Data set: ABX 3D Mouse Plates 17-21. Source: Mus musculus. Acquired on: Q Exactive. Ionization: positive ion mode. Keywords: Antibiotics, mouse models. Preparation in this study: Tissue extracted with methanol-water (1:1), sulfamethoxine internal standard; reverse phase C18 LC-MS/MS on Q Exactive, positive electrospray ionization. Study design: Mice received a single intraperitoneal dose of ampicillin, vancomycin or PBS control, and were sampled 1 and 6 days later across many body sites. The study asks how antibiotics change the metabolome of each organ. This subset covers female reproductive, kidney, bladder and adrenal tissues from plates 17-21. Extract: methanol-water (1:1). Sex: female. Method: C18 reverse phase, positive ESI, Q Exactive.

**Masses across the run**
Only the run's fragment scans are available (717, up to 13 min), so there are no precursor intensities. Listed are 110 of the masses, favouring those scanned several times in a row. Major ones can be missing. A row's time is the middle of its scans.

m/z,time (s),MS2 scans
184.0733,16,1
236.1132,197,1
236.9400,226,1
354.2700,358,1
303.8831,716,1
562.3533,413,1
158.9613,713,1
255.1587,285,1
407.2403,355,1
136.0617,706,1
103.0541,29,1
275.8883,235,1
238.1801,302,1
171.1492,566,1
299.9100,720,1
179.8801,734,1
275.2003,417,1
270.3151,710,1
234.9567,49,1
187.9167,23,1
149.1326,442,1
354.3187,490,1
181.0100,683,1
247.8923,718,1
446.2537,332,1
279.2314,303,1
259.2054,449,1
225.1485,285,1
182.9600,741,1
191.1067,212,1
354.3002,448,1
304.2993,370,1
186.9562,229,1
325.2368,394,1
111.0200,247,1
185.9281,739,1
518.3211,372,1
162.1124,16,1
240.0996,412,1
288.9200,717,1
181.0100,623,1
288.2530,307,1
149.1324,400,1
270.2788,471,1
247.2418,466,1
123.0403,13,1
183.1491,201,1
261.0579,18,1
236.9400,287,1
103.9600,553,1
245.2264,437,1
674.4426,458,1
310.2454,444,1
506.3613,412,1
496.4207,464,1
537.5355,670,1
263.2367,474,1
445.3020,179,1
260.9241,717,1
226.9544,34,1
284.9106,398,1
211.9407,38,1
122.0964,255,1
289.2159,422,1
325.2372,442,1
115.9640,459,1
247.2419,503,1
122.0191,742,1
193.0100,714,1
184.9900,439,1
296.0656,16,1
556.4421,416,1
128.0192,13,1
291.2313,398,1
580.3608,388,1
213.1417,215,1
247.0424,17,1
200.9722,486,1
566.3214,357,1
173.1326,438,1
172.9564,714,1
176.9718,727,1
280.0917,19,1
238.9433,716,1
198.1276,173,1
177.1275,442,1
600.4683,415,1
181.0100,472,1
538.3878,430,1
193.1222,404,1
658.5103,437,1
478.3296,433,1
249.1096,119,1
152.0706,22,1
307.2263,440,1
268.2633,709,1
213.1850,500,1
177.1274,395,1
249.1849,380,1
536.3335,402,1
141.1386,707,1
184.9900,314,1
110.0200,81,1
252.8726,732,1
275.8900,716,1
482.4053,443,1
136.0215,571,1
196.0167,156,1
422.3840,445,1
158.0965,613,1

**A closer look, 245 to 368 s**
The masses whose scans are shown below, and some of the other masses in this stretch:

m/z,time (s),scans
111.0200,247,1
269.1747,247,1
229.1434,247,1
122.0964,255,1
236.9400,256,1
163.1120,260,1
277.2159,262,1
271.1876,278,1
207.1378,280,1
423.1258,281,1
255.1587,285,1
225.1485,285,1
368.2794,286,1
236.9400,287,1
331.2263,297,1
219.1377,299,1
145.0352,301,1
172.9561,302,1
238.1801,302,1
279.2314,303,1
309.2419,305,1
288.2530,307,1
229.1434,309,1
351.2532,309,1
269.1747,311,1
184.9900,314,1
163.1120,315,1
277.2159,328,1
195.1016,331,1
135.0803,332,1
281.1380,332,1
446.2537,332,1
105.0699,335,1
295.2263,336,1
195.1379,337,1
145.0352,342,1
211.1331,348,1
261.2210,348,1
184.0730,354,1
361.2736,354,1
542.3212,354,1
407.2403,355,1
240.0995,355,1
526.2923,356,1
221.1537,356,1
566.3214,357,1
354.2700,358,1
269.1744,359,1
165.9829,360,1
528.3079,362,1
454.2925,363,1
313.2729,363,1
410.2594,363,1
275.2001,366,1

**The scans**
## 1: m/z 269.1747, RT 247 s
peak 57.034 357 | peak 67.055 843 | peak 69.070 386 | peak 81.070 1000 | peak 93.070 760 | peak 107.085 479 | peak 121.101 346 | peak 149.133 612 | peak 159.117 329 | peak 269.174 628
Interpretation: Ion formula C15H25O4+; adduct and structure open. Estimated probability 1.00.
Peak assignments: 57.034 C3H5O+; 67.055 C5H7+; 69.070 C5H9+; 81.070 C6H9+; 93.070 C7H9+; 107.085 C8H11+; 121.101 C9H13+; 149.133 C11H17+; 159.117 C12H15+; 269.174 precursor

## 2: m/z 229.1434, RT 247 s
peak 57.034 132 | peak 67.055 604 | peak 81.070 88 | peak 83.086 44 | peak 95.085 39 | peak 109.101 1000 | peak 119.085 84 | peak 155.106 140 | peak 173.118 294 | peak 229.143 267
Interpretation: Likely formula C12H20O4 ([M+H]+, ion C12H21O4+). Estimated probability 0.98.
Peak assignments: 57.034 C3H5O+; 67.055 C5H7+; 81.070 C6H9+; 83.086 C6H11+; 109.101 C8H13+; 119.085 C9H11+; 155.106 C9H15O2+; 173.118 C9H17O3+; 229.143 precursor

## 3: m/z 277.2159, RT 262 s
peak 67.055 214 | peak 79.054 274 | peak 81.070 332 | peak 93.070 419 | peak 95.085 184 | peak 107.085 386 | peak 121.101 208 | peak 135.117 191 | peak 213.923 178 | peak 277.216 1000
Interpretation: Ion formula C18H29O2+; adduct and structure open. Estimated probability 1.00. Likely class: Fatty Acyls.
Peak assignments: 67.055 C5H7+; 79.054 C6H7+; 81.070 C6H9+; 93.070 C7H9+; 95.085 C7H11+; 107.085 C8H11+; 121.101 C9H13+; 135.117 C10H15+; 277.216 precursor

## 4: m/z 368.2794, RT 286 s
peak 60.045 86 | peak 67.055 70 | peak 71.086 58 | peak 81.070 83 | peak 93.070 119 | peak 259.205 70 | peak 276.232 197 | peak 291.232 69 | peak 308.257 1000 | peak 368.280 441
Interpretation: Ion formula C21H38NO4+; adduct and structure open. Estimated probability 1.00.
Peak assignments: 60.045 C2H6NO+; 67.055 C5H7+; 71.086 C5H11+; 81.070 C6H9+; 93.070 C7H9+; 259.205 C18H27O+; 276.232 C18H30NO+; 291.232 C19H31O2+; 308.257 C19H34NO2+; 368.280 precursor

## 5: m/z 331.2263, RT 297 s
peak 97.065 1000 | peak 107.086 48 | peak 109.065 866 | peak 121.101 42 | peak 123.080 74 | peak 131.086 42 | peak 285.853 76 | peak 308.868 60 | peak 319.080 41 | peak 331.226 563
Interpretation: Tentative: 21-hydroxyprogesterone64-85-7 (C21H30O3, [M+H]+), CC12CCC(=O)C=C1CCC1C2CCC2(C)C(C(=O)CO)CCC12, or a close isomer. Class: Lipids and lipid-like molecules / Steroids and steroid derivatives.
Peak assignments: 97.065 C6H9O+; 107.086 C8H11+; 109.065 C7H9O+; 121.101 C9H13+; 123.080 C8H11O+; 131.086 C10H11+; 331.226 precursor

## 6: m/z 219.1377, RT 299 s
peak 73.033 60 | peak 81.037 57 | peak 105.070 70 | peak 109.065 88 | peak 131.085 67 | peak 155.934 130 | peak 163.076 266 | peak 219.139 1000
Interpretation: Ion formula C14H19O2+; adduct and structure open. Estimated probability 0.98.
Peak assignments: 105.070 C8H9+; 109.065 C7H9O+; 131.085 C10H11+; 163.076 C10H11O2+; 219.139 precursor
Ranked candidates for C14H18O2 [M+H]+: 1-[4-hydroxy-3-(3-methylbut-2-enyl)phenyl]propan-1-one, CCC(=O)c1ccc(O)c(CC=C(C)C)c1: 0.10; 1-[2-hydroxy-4-methyl-3-(3-methylbut-2-enyl)phenyl]ethanone, CC(=O)c1ccc(C)c(CC=C(C)C)c1O: 0.03; other: 0.87

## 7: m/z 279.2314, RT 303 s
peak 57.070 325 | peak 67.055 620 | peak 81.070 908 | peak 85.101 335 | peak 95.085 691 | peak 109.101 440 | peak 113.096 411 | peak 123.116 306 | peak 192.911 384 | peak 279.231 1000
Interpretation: Ion formula C18H31O2+; adduct and structure open. Estimated probability 1.00. Likely class: Fatty Acyls.
Peak assignments: 57.070 C4H9+; 67.055 C5H7+; 81.070 C6H9+; 85.101 C6H13+; 95.085 C7H11+; 109.101 C8H13+; 113.096 C7H13O+; 123.116 C9H15+; 279.231 precursor

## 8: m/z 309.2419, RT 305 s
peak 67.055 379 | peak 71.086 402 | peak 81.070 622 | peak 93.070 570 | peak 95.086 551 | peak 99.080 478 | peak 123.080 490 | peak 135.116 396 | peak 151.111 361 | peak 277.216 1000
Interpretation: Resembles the [M+H]+ spectrum of FA 18:3;O (m/z 295.2268); the precursor differs by +CH2. Likely C19H32O3, observed as [M+H]+. Most simply one more CH2 (methylated form or homolog), position undetermined. The formula is firmer than the structure.
Peak assignments: 67.055 C5H7+; 71.086 C5H11+; 81.070 C6H9+; 93.070 C7H9+; 95.086 C7H11+; 99.080 C6H11O+; 123.080 C8H11O+; 135.116 C10H15+; 151.111 C10H15O+; 277.216 C18H29O2+

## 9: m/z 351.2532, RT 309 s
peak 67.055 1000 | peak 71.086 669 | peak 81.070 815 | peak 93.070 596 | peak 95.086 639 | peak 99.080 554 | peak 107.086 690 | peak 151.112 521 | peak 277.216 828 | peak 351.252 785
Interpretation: Ion formula C21H35O4+; adduct and structure open. Estimated probability 1.00.
Peak assignments: 67.055 C5H7+; 71.086 C5H11+; 81.070 C6H9+; 93.070 C7H9+; 95.086 C7H11+; 99.080 C6H11O+; 107.086 C8H11+; 151.112 C10H15O+; 277.216 C18H29O2+; 351.252 precursor

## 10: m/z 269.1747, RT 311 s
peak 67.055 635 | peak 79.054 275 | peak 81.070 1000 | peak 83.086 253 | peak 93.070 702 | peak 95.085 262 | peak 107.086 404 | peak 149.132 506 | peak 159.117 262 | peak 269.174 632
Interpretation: Ion formula C15H25O4+; adduct and structure open. Estimated probability 1.00.
Peak assignments: 67.055 C5H7+; 79.054 C6H7+; 81.070 C6H9+; 83.086 C6H11+; 93.070 C7H9+; 95.085 C7H11+; 107.086 C8H11+; 149.132 C11H17+; 159.117 C12H15+; 269.174 precursor

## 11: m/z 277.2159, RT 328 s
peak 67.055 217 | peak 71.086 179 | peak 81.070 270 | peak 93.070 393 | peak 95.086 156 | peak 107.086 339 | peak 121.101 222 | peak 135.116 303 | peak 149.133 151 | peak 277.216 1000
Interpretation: Ion formula C18H29O2+; adduct and structure open. Estimated probability 1.00.
Peak assignments: 67.055 C5H7+; 71.086 C5H11+; 81.070 C6H9+; 93.070 C7H9+; 95.086 C7H11+; 107.086 C8H11+; 121.101 C9H13+; 135.116 C10H15+; 149.133 C11H17+; 277.216 precursor

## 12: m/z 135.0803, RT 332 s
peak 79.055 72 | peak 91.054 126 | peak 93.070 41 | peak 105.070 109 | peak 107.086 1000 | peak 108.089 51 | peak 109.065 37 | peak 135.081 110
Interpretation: Ion formula C9H11O+; adduct and structure open. Estimated probability 1.00. Likely class: Benzene and substituted derivatives. May be an in-source fragment.
Peak assignments: 79.055 C6H7+; 91.054 C7H7+; 93.070 C7H9+; 105.070 C8H9+; 107.086 C8H11+; 135.081 precursor

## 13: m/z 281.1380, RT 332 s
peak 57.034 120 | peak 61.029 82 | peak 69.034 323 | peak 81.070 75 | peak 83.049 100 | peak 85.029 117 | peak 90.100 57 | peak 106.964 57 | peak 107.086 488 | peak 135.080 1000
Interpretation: Ion formula C15H21O5+; adduct and structure open. Estimated probability 1.00.
Peak assignments: 57.034 C3H5O+; 61.029 C2H5O2+; 69.034 C4H5O+; 81.070 C6H9+; 83.049 C5H7O+; 85.029 C4H5O2+; 107.086 C8H11+; 135.080 C9H11O+
Ranked candidates for C15H22O6 [M+H-H2O]+: Cc1ccc(C2OC(CO)C(O)C(C(O)CO)O2)cc1C: 0.27; Cc1ccc(C2OCC(O)C(C(O)C(O)CO)O2)cc1C: 0.09; Cc1ccc(C2OCC(O)C(C(O)C(O)CO)O2)c(C)c1: 0.07; other: 0.57

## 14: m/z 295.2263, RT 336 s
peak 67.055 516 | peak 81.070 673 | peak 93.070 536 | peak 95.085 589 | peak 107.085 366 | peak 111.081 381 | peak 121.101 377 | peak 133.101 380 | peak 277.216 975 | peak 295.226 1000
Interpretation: Ion formula C18H31O3+; adduct and structure open. Estimated probability 1.00.
Peak assignments: 67.055 C5H7+; 81.070 C6H9+; 93.070 C7H9+; 95.085 C7H11+; 107.085 C8H11+; 111.081 C7H11O+; 121.101 C9H13+; 133.101 C10H13+; 277.216 C18H29O2+; 295.226 precursor

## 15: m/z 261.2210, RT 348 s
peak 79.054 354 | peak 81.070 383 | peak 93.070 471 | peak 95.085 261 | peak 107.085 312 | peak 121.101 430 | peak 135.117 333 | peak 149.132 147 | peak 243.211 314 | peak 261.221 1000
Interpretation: Ion formula C18H29O+; adduct and structure open. Estimated probability 1.00.
Peak assignments: 79.054 C6H7+; 81.070 C6H9+; 93.070 C7H9+; 95.085 C7H11+; 107.085 C8H11+; 121.101 C9H13+; 135.117 C10H15+; 149.132 C11H17+; 243.211 C18H27+; 261.221 precursor

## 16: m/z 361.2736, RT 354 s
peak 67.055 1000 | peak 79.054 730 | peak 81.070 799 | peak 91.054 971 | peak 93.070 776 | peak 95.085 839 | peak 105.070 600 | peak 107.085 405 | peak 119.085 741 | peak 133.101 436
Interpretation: Ion formula C23H37O3+; adduct and structure open. Estimated probability 1.00.
Peak assignments: 67.055 C5H7+; 79.054 C6H7+; 81.070 C6H9+; 91.054 C7H7+; 93.070 C7H9+; 95.085 C7H11+; 105.070 C8H9+; 107.085 C8H11+; 119.085 C9H11+; 133.101 C10H13+

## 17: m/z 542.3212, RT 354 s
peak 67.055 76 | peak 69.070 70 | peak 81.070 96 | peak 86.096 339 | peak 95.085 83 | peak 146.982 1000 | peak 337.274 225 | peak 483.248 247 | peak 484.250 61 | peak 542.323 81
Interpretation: Likely formula C26H50NO7P ([M+Na]+, ion C26H50NNaO7P+). Estimated probability 0.96. Likely class: Glycerophospholipids.
Peak assignments: 67.055 C5H7+; 69.070 C5H9+; 81.070 C6H9+; 86.096 C5H12N+; 95.085 C7H11+; 146.982 C2H5NaO4P+; 337.274 C21H37O3+; 483.248 C23H41NaO7P+; 542.323 precursor

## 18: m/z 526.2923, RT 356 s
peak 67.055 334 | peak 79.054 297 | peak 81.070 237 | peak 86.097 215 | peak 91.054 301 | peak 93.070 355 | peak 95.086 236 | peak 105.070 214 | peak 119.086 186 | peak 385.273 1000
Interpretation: Fragments are those of a lysophosphatidylethanolamine. Mass fits LPE 22:6, C27H44NO7P, as [M+H]+. Double-bond position and branching are not determined.
Peak assignments: 67.055 C5H7+; 79.054 C6H7+; 81.070 C6H9+; 91.054 C7H7+; 93.070 C7H9+; 95.086 C7H11+; 105.070 C8H9+; 119.086 C9H11+; 385.273 C25H37O3+

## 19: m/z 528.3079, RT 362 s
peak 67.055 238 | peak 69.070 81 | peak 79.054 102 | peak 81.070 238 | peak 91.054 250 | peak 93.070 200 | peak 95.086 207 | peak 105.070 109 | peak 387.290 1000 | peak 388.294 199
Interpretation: Lipid: LPE 22:5 (C27H46NO7P, [M+H]+).
Peak assignments: 67.055 C5H7+; 69.070 C5H9+; 79.054 C6H7+; 81.070 C6H9+; 91.054 C7H7+; 93.070 C7H9+; 95.086 C7H11+; 105.070 C8H9+; 387.290 C25H39O3+

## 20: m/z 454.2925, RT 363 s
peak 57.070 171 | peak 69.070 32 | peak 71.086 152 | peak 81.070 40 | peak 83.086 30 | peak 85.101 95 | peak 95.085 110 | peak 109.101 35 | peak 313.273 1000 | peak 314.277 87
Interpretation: Fragments are those of a lysophosphatidylethanolamine. Mass fits LPE 16:0, C21H44NO7P, as [M+H]+. The spectrum gives chain length, not branching or attachment site.
Peak assignments: 57.070 C4H9+; 71.086 C5H11+; 85.101 C6H13+; 95.085 C7H11+; 313.273 C19H37O3+

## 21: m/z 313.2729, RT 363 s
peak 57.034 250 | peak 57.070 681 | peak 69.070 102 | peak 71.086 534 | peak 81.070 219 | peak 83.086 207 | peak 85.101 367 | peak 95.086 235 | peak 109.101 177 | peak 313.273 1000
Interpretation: Ion formula C19H37O3+; adduct and structure open. Estimated probability 1.00. Likely class: Glycerolipids. May be an in-source fragment.
Peak assignments: 57.034 C3H5O+; 57.070 C4H9+; 69.070 C5H9+; 71.086 C5H11+; 81.070 C6H9+; 83.086 C6H11+; 85.101 C6H13+; 95.086 C7H11+; 109.101 C8H13+; 313.273 precursor

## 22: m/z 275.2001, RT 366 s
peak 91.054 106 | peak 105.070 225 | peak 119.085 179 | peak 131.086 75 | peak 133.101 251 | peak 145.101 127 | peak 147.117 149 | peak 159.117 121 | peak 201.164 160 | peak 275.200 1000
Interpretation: Ion formula C18H27O2+; adduct and structure open. Estimated probability 1.00. Likely class: Fatty Acyls.
Peak assignments: 91.054 C7H7+; 105.070 C8H9+; 119.085 C9H11+; 131.086 C10H11+; 133.101 C10H13+; 145.101 C11H13+; 147.117 C11H15+; 159.117 C12H15+; 201.164 C15H21+; 275.200 precursor

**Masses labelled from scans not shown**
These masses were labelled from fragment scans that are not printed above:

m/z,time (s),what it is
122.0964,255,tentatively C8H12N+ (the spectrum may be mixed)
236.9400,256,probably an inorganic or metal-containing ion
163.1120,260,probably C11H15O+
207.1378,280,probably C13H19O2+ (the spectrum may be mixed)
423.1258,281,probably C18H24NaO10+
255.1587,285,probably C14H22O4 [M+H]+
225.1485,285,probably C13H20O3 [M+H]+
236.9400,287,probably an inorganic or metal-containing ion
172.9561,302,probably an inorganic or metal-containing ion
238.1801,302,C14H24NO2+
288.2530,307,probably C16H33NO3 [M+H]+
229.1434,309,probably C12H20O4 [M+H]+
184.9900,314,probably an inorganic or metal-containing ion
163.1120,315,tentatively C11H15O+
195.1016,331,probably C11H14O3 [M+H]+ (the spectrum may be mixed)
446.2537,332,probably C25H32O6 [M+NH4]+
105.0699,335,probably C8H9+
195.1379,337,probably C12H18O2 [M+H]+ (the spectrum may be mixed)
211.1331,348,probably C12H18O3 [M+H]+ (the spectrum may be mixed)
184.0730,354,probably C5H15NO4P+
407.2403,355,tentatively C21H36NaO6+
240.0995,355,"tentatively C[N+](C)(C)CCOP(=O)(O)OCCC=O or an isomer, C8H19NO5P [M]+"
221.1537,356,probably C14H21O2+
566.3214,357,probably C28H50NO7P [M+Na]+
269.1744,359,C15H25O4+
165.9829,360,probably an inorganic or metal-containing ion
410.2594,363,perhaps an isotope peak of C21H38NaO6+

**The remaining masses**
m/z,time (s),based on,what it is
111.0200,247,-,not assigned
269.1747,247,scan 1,C15H25O4+
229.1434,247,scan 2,probably C12H20O4 [M+H]+
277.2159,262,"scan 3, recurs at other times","C18H29O2+ (perhaps background, or a peak's tail)"
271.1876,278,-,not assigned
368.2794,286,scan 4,C21H38NO4+
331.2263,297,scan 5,"tentatively 21-hydroxyprogesterone64-85-7 or an isomer, C21H30O3 [M+H]+"
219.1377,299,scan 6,C14H19O2+
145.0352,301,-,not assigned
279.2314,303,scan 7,C18H31O2+
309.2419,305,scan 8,probably C19H32O3 [M+H]+
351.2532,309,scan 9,C21H35O4+
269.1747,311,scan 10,C15H25O4+
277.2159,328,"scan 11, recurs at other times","C18H29O2+ (perhaps background, or a peak's tail)"
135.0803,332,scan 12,C9H11O+
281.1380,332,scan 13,C15H21O5+
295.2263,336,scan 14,C18H31O3+
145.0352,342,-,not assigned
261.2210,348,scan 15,C18H29O+
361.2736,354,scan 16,C23H37O3+
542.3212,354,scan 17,probably C26H50NO7P [M+Na]+
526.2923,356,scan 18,"LPE 22:6, C27H44NO7P [M+H]+"
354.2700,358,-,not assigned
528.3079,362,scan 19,"LPE 22:5, C27H46NO7P [M+H]+"
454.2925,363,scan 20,"LPE 16:0, C21H44NO7P [M+H]+"
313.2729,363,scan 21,C19H37O3+
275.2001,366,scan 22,C18H27O2+